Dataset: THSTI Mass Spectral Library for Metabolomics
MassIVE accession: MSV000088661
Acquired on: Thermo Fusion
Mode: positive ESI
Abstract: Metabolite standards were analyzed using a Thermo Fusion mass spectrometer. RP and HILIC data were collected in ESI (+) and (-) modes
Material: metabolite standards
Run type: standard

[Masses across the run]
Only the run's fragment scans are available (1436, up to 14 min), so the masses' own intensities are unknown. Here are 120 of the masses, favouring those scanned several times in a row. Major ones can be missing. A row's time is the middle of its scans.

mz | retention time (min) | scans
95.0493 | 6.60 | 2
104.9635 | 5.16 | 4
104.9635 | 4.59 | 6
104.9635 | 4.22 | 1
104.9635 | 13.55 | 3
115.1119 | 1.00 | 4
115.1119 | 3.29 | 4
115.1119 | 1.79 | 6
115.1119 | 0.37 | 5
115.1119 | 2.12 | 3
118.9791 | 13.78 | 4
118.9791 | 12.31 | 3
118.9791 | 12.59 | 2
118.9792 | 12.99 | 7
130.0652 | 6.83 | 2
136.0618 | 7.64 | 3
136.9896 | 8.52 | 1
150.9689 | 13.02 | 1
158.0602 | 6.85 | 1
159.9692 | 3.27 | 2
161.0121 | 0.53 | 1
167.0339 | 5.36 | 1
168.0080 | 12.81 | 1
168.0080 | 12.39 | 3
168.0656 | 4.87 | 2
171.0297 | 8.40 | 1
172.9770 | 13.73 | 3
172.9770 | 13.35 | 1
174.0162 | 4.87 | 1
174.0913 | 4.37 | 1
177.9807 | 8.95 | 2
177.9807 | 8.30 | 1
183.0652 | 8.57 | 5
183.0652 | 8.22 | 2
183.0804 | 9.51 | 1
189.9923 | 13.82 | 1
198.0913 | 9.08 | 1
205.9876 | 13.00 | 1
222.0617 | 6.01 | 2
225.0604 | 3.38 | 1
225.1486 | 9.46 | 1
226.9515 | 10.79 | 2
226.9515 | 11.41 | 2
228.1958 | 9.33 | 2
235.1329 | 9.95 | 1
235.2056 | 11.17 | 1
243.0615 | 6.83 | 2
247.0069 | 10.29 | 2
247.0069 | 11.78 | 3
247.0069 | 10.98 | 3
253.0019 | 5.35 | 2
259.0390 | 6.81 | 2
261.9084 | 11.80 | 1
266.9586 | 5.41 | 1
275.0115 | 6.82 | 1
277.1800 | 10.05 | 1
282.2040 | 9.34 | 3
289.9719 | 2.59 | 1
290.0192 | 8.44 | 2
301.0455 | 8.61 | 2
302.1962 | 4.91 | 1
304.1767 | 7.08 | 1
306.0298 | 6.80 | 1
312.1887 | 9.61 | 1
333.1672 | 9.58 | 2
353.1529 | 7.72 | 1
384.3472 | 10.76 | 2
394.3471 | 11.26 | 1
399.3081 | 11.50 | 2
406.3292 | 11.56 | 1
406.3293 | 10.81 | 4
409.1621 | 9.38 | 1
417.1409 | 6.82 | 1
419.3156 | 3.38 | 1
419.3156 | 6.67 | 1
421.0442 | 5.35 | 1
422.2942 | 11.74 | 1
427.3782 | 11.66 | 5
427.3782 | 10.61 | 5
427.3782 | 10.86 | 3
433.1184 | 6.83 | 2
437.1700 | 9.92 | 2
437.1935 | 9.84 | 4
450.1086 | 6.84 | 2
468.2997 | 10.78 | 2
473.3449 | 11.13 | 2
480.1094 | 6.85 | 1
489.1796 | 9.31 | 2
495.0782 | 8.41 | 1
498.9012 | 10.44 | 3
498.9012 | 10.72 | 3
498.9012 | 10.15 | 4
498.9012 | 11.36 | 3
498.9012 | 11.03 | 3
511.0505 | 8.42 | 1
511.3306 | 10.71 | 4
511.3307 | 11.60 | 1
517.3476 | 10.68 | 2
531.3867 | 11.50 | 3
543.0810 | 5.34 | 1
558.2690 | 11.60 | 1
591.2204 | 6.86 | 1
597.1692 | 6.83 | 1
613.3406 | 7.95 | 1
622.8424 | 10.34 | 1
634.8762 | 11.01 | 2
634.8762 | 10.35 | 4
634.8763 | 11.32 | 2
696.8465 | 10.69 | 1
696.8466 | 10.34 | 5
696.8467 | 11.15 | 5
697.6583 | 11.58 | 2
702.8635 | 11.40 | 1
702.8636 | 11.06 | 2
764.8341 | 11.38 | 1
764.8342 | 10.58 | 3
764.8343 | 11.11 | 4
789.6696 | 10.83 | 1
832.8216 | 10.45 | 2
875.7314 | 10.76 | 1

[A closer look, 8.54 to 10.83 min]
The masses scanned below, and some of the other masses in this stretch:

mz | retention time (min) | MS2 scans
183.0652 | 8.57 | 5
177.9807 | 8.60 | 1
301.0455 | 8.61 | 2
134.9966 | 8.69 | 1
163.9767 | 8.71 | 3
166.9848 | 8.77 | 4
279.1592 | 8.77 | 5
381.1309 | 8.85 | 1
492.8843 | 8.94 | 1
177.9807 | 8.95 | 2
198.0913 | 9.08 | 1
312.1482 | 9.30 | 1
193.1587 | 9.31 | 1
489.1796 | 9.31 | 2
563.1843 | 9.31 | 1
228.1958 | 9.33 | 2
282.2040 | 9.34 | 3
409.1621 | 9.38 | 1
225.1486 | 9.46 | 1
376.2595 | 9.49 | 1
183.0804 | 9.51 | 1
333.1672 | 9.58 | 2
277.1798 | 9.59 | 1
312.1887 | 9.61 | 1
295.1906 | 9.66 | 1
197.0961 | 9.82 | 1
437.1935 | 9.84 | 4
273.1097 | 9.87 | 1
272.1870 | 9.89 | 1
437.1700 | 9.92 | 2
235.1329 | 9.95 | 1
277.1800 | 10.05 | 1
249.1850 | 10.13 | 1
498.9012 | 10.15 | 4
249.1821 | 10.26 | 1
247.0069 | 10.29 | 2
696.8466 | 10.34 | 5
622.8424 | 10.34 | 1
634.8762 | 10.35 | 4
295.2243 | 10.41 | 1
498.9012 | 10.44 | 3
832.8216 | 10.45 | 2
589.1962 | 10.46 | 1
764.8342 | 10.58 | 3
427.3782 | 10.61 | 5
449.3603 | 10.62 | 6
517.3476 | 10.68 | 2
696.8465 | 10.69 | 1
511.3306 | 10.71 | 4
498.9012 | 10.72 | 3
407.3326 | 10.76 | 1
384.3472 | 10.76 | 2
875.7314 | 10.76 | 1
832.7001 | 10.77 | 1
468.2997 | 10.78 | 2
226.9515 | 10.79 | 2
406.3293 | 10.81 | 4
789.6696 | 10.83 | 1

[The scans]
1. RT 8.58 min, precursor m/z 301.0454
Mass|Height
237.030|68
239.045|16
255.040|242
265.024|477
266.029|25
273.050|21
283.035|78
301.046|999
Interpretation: C14H9N2O6+; most likely C14H8N2O6 as [M+H]+. No structure assigned. (p = 0.96).
Fragment ions:
- 255.040 C13H7N2O4+ (CH2O2 lost)
- 273.050 C13H9N2O5+ (CO lost)
- 301.046 C14H9N2O6+ (precursor)

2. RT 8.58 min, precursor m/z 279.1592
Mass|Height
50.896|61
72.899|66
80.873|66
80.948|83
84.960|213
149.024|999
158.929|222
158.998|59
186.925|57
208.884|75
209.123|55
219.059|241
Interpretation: C16H23O4+; most likely C16H22O4 as [M+H]+. No structure assigned. (p = 0.97). Class: Benzene and substituted derivatives.
Fragment ions:
- 149.024 C8H5O3+

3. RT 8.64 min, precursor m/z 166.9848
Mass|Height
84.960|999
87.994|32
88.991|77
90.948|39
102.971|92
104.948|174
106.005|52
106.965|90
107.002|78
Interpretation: Likely inorganic or metal-containing ion. (p = 0.80)

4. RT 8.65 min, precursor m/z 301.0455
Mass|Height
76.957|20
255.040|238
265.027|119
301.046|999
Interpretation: C14H9N2O6+; most likely C14H8N2O6 as [M+H]+. No structure assigned. (p = 0.83).
Candidates for C14H8N2O6 [M+H]+, with the chance of each:
- Cinnabarinic acid, Nc1c(C(=O)O)c2nc3c(C(=O)O)cccc3oc-2cc1=O: 38%
- O=C(O)c1cc(=O)c2c(ccc3[nH]c(C(=O)O)cc(=O)c32)[nH]1: 8%
- O=C(O)c1c[nH]c2c(ccc3[nH]cc(C(=O)O)c(=O)c32)c1=O: 6%
- O=C(O)c1cc(=O)c2cc3[nH]c(C(=O)O)cc(=O)c3cc2[nH]1: 3%
- not listed: 45%
Fragment ions:
- 255.040 C13H7N2O4+ (CH2O2 lost)
- 301.046 C14H9N2O6+ (precursor)

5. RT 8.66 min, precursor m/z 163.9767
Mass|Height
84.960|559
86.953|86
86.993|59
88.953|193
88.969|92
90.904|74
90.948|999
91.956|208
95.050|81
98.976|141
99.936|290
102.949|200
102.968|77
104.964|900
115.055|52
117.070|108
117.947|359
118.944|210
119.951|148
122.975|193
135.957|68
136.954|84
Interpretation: Likely inorganic or metal-containing ion. (p = 0.80)

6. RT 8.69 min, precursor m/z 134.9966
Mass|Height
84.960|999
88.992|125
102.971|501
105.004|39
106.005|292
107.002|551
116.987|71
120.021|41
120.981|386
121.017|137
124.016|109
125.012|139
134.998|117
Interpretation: Probably not a sample metabolite as such: calcium adduct ion, CaC2H7O4+. (p = 0.91)

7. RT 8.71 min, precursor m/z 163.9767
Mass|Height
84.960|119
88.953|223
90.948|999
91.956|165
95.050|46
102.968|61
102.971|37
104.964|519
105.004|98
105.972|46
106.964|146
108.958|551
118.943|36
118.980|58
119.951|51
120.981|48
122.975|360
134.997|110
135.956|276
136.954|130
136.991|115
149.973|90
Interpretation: Likely inorganic or metal-containing ion. (p = 0.80)

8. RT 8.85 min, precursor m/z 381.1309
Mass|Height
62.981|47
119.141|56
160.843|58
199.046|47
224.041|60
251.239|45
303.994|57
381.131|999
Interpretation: Tentative composition C20H22NaO6+. This scan alone may not settle the call.

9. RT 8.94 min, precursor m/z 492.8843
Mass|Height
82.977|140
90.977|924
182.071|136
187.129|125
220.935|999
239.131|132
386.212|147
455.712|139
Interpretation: Likely inorganic or metal-containing ion. (p = 0.65)

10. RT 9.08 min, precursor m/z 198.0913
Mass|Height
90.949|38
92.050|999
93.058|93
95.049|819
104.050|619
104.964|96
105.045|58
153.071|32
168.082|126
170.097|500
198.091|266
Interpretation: Composition C13H12NO+; not identified further. (p = 1.00).
Fragment ions:
- 92.050 C6H6N+
- 95.049 C6H7O+
- 104.050 C7H6N+ (C6H6O lost)
- 168.082 C12H10N+ (CH2O lost)
- 170.097 C12H12N+ (CO lost)
- 198.091 C13H12NO+ (precursor)

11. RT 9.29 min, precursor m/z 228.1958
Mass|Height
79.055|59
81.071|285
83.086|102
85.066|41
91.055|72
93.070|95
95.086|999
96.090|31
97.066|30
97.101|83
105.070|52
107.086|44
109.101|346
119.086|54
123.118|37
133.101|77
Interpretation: Composition C13H26NO2+; not identified further. (p = 1.00).
Fragment ions:
- 79.055 C6H7+
- 81.071 C6H9+
- 83.086 C6H11+
- 85.066 C5H9O+
- 91.055 C7H7+
- 93.070 C7H9+
- 95.086 C7H11+
- 97.101 C7H13+
- 105.070 C8H9+
- 107.086 C8H11+
- 109.101 C8H13+
- 119.086 C9H11+
- 133.101 C10H13+

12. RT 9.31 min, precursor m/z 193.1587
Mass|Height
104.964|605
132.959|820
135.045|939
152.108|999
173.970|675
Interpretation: Tentative composition C13H21O+. Much of the strong signal is not assigned to this ion.

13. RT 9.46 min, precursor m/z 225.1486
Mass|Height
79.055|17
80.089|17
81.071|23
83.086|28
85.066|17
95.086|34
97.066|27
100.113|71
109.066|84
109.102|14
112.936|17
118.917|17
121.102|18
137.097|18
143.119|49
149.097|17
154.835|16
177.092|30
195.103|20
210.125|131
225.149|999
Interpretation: C13H21O3+; most likely C13H20O3 as [M+H]+. No structure assigned. (p = 0.91).
Fragment ions:
- 79.055 C6H7+
- 81.071 C6H9+
- 83.086 C6H11+
- 85.066 C5H9O+
- 95.086 C7H11+
- 97.066 C6H9O+
- 109.066 C7H9O+
- 109.102 C8H13+
- 121.102 C9H13+
- 137.097 C9H13O+ (C4H8O2 lost)
- 149.097 C10H13O+ (C3H8O2 lost)
- 177.092 C11H13O2+
- 195.103 C11H15O3+ (C2H6 lost)
- 210.125 C12H18O3+•
- 225.149 C13H21O3+ (precursor)

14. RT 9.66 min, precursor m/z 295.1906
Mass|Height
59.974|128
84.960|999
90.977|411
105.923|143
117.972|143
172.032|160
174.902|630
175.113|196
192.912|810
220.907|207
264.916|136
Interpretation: Likely inorganic or metal-containing ion. (p = 0.80)

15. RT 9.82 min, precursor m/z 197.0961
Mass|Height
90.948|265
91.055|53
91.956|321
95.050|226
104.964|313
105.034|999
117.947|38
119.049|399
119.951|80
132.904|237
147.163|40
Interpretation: C14H13O+; most likely C14H12O as [M+H]+. No structure assigned. (p = 0.99). Class: Benzene and substituted derivatives.
Candidates for C14H12O [M+H]+, with the chance of each:
- 4-Methylbenzophenone, Cc1ccc(C(=O)c2ccccc2)cc1: 7%
- (3-methylphenyl)-phenylmethanone, Cc1cccc(C(=O)c2ccccc2)c1: 3%
- not listed: 90%
Fragment ions:
- 91.055 C7H7+
- 95.050 C6H7O+
- 105.034 C7H5O+ (C7H8 lost)
- 119.049 C8H7O+ (C6H6 lost)

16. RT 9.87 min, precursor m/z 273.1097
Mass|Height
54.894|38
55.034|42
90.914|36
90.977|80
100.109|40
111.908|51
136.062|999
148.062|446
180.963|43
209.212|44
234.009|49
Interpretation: Tentative composition C12H13N6O2+. (p = 0.50).
Candidates for C12H12N6O2 [M+H]+, with the chance of each:
- N#CC1COC2C1OCC2n1cnc2c(N)ncnc21: 13%
- not listed: 87%
Fragment ions:
- 136.062 C5H6N5+
- 148.062 C6H6N5+

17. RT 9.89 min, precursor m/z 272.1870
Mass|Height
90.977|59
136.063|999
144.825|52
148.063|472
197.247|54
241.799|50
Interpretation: Tentative composition C15H22N5+. (p = 0.51).
Candidates for C15H21N5 [M+H]+, with the chance of each:
- CC1(C)CC2CC(C)(CN2c2ncnc3[nH]cnc23)C1: 14%
- not listed: 86%
Fragment ions:
- 136.063 C5H6N5+
- 148.063 C6H6N5+

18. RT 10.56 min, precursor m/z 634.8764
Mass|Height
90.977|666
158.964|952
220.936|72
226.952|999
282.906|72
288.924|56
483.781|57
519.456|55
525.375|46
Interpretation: Likely salt cluster ion. (p = 0.80)

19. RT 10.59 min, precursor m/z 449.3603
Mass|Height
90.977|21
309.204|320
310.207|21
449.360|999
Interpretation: C26H50NaO4+; most likely C26H50O4 as [M+Na]+. No structure assigned. (p = 0.99). Class: Fatty Acyls.
Candidates for C26H50O4 [M+Na]+, with the chance of each:
- bis(8-methylnonyl) hexanedioate, CC(C)CCCCCCCOC(=O)CCCCC(=O)OCCCCCCCC(C)C: 24%
- bis(2-propylheptyl) hexanedioate, CCCCCC(CCC)COC(=O)CCCCC(=O)OCC(CCC)CCCCC: 13%
- bis(2-ethyloctyl) hexanedioate, CCCCCCC(CC)COC(=O)CCCCC(=O)OCC(CC)CCCCCC: 5%
- bis(5-methyl-2-propan-2-ylhexyl) hexanedioate, CC(C)CCC(COC(=O)CCCCC(=O)OCC(CCC(C)C)C(C)C)C(C)C: 4%
- not listed: 54%
Fragment ions:
- 309.204 C16H30NaO4+
- 449.360 C26H50NaO4+ (precursor)

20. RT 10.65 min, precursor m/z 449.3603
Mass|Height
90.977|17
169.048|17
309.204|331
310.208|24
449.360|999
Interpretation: C26H50NaO4+; most likely C26H50O4 as [M+Na]+. No structure assigned. (p = 0.99). Class: Fatty Acyls.
Candidates for C26H50O4 [M+Na]+, with the chance of each:
- bis(8-methylnonyl) hexanedioate, CC(C)CCCCCCCOC(=O)CCCCC(=O)OCCCCCCCC(C)C: 24%
- bis(2-propylheptyl) hexanedioate, CCCCCC(CCC)COC(=O)CCCCC(=O)OCC(CCC)CCCCC: 13%
- bis(2-ethyloctyl) hexanedioate, CCCCCCC(CC)COC(=O)CCCCC(=O)OCC(CC)CCCCCC: 5%
- bis(5-methyl-2-propan-2-ylhexyl) hexanedioate, CC(C)CCC(COC(=O)CCCCC(=O)OCC(CCC(C)C)C(C)C)C(C)C: 4%
- not listed: 54%
Fragment ions:
- 169.048 C6H10NaO4+
- 309.204 C16H30NaO4+
- 449.360 C26H50NaO4+ (precursor)

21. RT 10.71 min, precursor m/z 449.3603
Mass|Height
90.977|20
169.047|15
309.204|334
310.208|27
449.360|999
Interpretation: C26H50NaO4+; most likely C26H50O4 as [M+Na]+. No structure assigned. (p = 0.99). Class: Fatty Acyls.
Candidates for C26H50O4 [M+Na]+, with the chance of each:
- bis(8-methylnonyl) hexanedioate, CC(C)CCCCCCCOC(=O)CCCCC(=O)OCCCCCCCC(C)C: 24%
- bis(2-propylheptyl) hexanedioate, CCCCCC(CCC)COC(=O)CCCCC(=O)OCC(CCC)CCCCC: 13%
- bis(2-ethyloctyl) hexanedioate, CCCCCCC(CC)COC(=O)CCCCC(=O)OCC(CC)CCCCCC: 5%
- bis(5-methyl-2-propan-2-ylhexyl) hexanedioate, CC(C)CCC(COC(=O)CCCCC(=O)OCC(CCC(C)C)C(C)C)C(C)C: 4%
- not listed: 54%
Fragment ions:
- 169.047 C6H10NaO4+
- 309.204 C16H30NaO4+
- 449.360 C26H50NaO4+ (precursor)

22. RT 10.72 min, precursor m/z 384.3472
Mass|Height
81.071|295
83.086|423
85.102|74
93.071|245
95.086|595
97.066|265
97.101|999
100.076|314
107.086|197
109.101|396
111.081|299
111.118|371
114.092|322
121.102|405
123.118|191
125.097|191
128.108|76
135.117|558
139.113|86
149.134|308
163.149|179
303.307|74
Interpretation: C23H46NO3+; most likely C23H45NO3 as [M+H]+. No structure assigned. (p = 0.96). Class: Fatty Acyls.
Candidates for C23H45NO3 [M+H]+, with the chance of each:
- 23-amino-23-oxotricosanoic acid, NC(=O)CCCCCCCCCCCCCCCCCCCCCC(=O)O: 13%
- not listed: 87%
Fragment ions:
- 81.071 C6H9+
- 83.086 C6H11+
- 85.102 C6H13+
- 93.071 C7H9+
- 95.086 C7H11+
- 97.066 C6H9O+
- 97.101 C7H13+
- 100.076 C5H10NO+
- 107.086 C8H11+
- 109.101 C8H13+
- 111.081 C7H11O+
- 111.118 C8H15+
- 114.092 C6H12NO+
- 121.102 C9H13+
- 123.118 C9H15+
- 125.097 C8H13O+
- 128.108 C7H14NO+
- 135.117 C10H15+
- 139.113 C9H15O+
- 149.134 C11H17+
- 163.149 C12H19+

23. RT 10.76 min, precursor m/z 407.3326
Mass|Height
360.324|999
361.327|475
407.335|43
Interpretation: Composition C23H45NNaO3+; not identified further. What was isolated is the M+1 isotope of that ion. (p = 0.93)

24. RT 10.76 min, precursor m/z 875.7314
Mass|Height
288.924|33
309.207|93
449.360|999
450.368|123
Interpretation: Composition C52H100NaO8+; not identified further. (p = 0.97).
Fragment ions:
- 309.207 C18H29O4+
- 449.360 C26H50NaO4+

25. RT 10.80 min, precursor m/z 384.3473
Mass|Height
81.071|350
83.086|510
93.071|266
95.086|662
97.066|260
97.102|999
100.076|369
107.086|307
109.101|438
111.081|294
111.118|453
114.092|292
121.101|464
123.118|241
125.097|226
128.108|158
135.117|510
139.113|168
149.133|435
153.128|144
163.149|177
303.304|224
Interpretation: C23H46NO3+; most likely C23H45NO3 as [M+H]+. No structure assigned. (p = 0.97). Class: Fatty Acyls.
Candidates for C23H45NO3 [M+H]+, with the chance of each:
- 23-amino-23-oxotricosanoic acid, NC(=O)CCCCCCCCCCCCCCCCCCCCCC(=O)O: 13%
- not listed: 87%
Fragment ions:
- 81.071 C6H9+
- 83.086 C6H11+
- 93.071 C7H9+
- 95.086 C7H11+
- 97.066 C6H9O+
- 97.102 C7H13+
- 100.076 C5H10NO+
- 107.086 C8H11+
- 109.101 C8H13+
- 111.081 C7H11O+
- 111.118 C8H15+
- 114.092 C6H12NO+
- 121.101 C9H13+
- 123.118 C9H15+
- 125.097 C8H13O+
- 128.108 C7H14NO+
- 135.117 C10H15+
- 139.113 C9H15O+
- 149.133 C11H17+
- 153.128 C10H17O+
- 163.149 C12H19+

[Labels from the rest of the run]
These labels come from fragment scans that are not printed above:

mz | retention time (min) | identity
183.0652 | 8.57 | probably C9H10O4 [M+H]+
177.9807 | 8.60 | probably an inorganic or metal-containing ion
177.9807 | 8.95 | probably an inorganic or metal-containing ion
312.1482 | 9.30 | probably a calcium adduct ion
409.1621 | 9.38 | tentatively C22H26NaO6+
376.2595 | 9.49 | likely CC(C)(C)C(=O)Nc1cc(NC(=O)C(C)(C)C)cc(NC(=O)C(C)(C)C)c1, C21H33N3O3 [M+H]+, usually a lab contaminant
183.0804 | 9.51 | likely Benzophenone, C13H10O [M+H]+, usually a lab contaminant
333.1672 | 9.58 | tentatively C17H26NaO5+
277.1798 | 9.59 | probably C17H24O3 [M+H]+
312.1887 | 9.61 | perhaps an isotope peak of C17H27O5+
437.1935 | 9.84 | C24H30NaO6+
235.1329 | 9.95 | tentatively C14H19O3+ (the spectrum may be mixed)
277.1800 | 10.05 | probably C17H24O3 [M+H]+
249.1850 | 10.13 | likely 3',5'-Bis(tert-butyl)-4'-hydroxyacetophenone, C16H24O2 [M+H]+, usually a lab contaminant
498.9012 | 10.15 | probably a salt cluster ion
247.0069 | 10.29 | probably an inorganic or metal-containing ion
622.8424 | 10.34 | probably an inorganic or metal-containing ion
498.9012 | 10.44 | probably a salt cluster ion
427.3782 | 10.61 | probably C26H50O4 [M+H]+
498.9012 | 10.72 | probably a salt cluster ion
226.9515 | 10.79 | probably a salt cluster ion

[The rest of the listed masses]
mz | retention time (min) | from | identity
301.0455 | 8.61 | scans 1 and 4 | probably C14H8N2O6 [M+H]+
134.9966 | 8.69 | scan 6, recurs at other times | probably a calcium adduct ion (perhaps background, or a peak's tail)
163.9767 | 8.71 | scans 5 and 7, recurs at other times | probably an inorganic or metal-containing ion (perhaps background, or a peak's tail)
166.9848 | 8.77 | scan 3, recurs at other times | probably an inorganic or metal-containing ion (perhaps background, or a peak's tail)
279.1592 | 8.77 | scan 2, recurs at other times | probably C16H22O4 [M+H]+ (perhaps background, or a peak's tail)
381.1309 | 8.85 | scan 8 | tentatively C20H22NaO6+
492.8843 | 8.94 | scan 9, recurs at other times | probably an inorganic or metal-containing ion (perhaps background, or a peak's tail)
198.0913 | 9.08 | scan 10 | C13H12NO+
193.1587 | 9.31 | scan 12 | tentatively C13H21O+ (the spectrum may be mixed)
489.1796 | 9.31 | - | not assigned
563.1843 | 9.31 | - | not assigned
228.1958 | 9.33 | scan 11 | C13H26NO2+
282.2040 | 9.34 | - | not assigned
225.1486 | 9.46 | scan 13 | probably C13H20O3 [M+H]+
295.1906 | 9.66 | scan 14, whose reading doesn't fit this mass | not assigned
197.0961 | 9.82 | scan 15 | probably C14H12O [M+H]+
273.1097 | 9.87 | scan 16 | tentatively C12H13N6O2+
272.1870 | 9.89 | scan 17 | tentatively C15H22N5+
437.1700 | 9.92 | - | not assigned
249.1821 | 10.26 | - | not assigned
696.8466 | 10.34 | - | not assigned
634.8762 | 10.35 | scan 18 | probably a salt cluster ion
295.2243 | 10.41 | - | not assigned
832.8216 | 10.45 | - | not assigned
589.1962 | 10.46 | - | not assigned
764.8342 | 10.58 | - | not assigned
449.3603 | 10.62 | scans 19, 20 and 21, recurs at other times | probably C26H50O4 [M+Na]+ (perhaps background, or a peak's tail)
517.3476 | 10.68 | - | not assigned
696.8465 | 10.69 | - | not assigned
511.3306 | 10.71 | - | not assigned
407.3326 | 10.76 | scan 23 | perhaps an isotope peak of C23H45NNaO3+
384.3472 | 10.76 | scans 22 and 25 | probably C23H45NO3 [M+H]+
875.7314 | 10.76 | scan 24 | C52H100NaO8+
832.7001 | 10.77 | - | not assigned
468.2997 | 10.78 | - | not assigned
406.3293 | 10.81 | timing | probably [M+Na]+ of the molecule that gives 384.3472 (C23H45NO3)
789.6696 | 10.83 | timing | probably [2M+Na]+ of the molecule that gives 384.3472 (C23H45NO3)

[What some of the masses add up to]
- At 10.76 min, 3 masses probably come from one molecule, C23H45NO3: 384.3472 [M+H]+, 406.3293 [M+Na]+ and 789.6696 [2M+Na]+.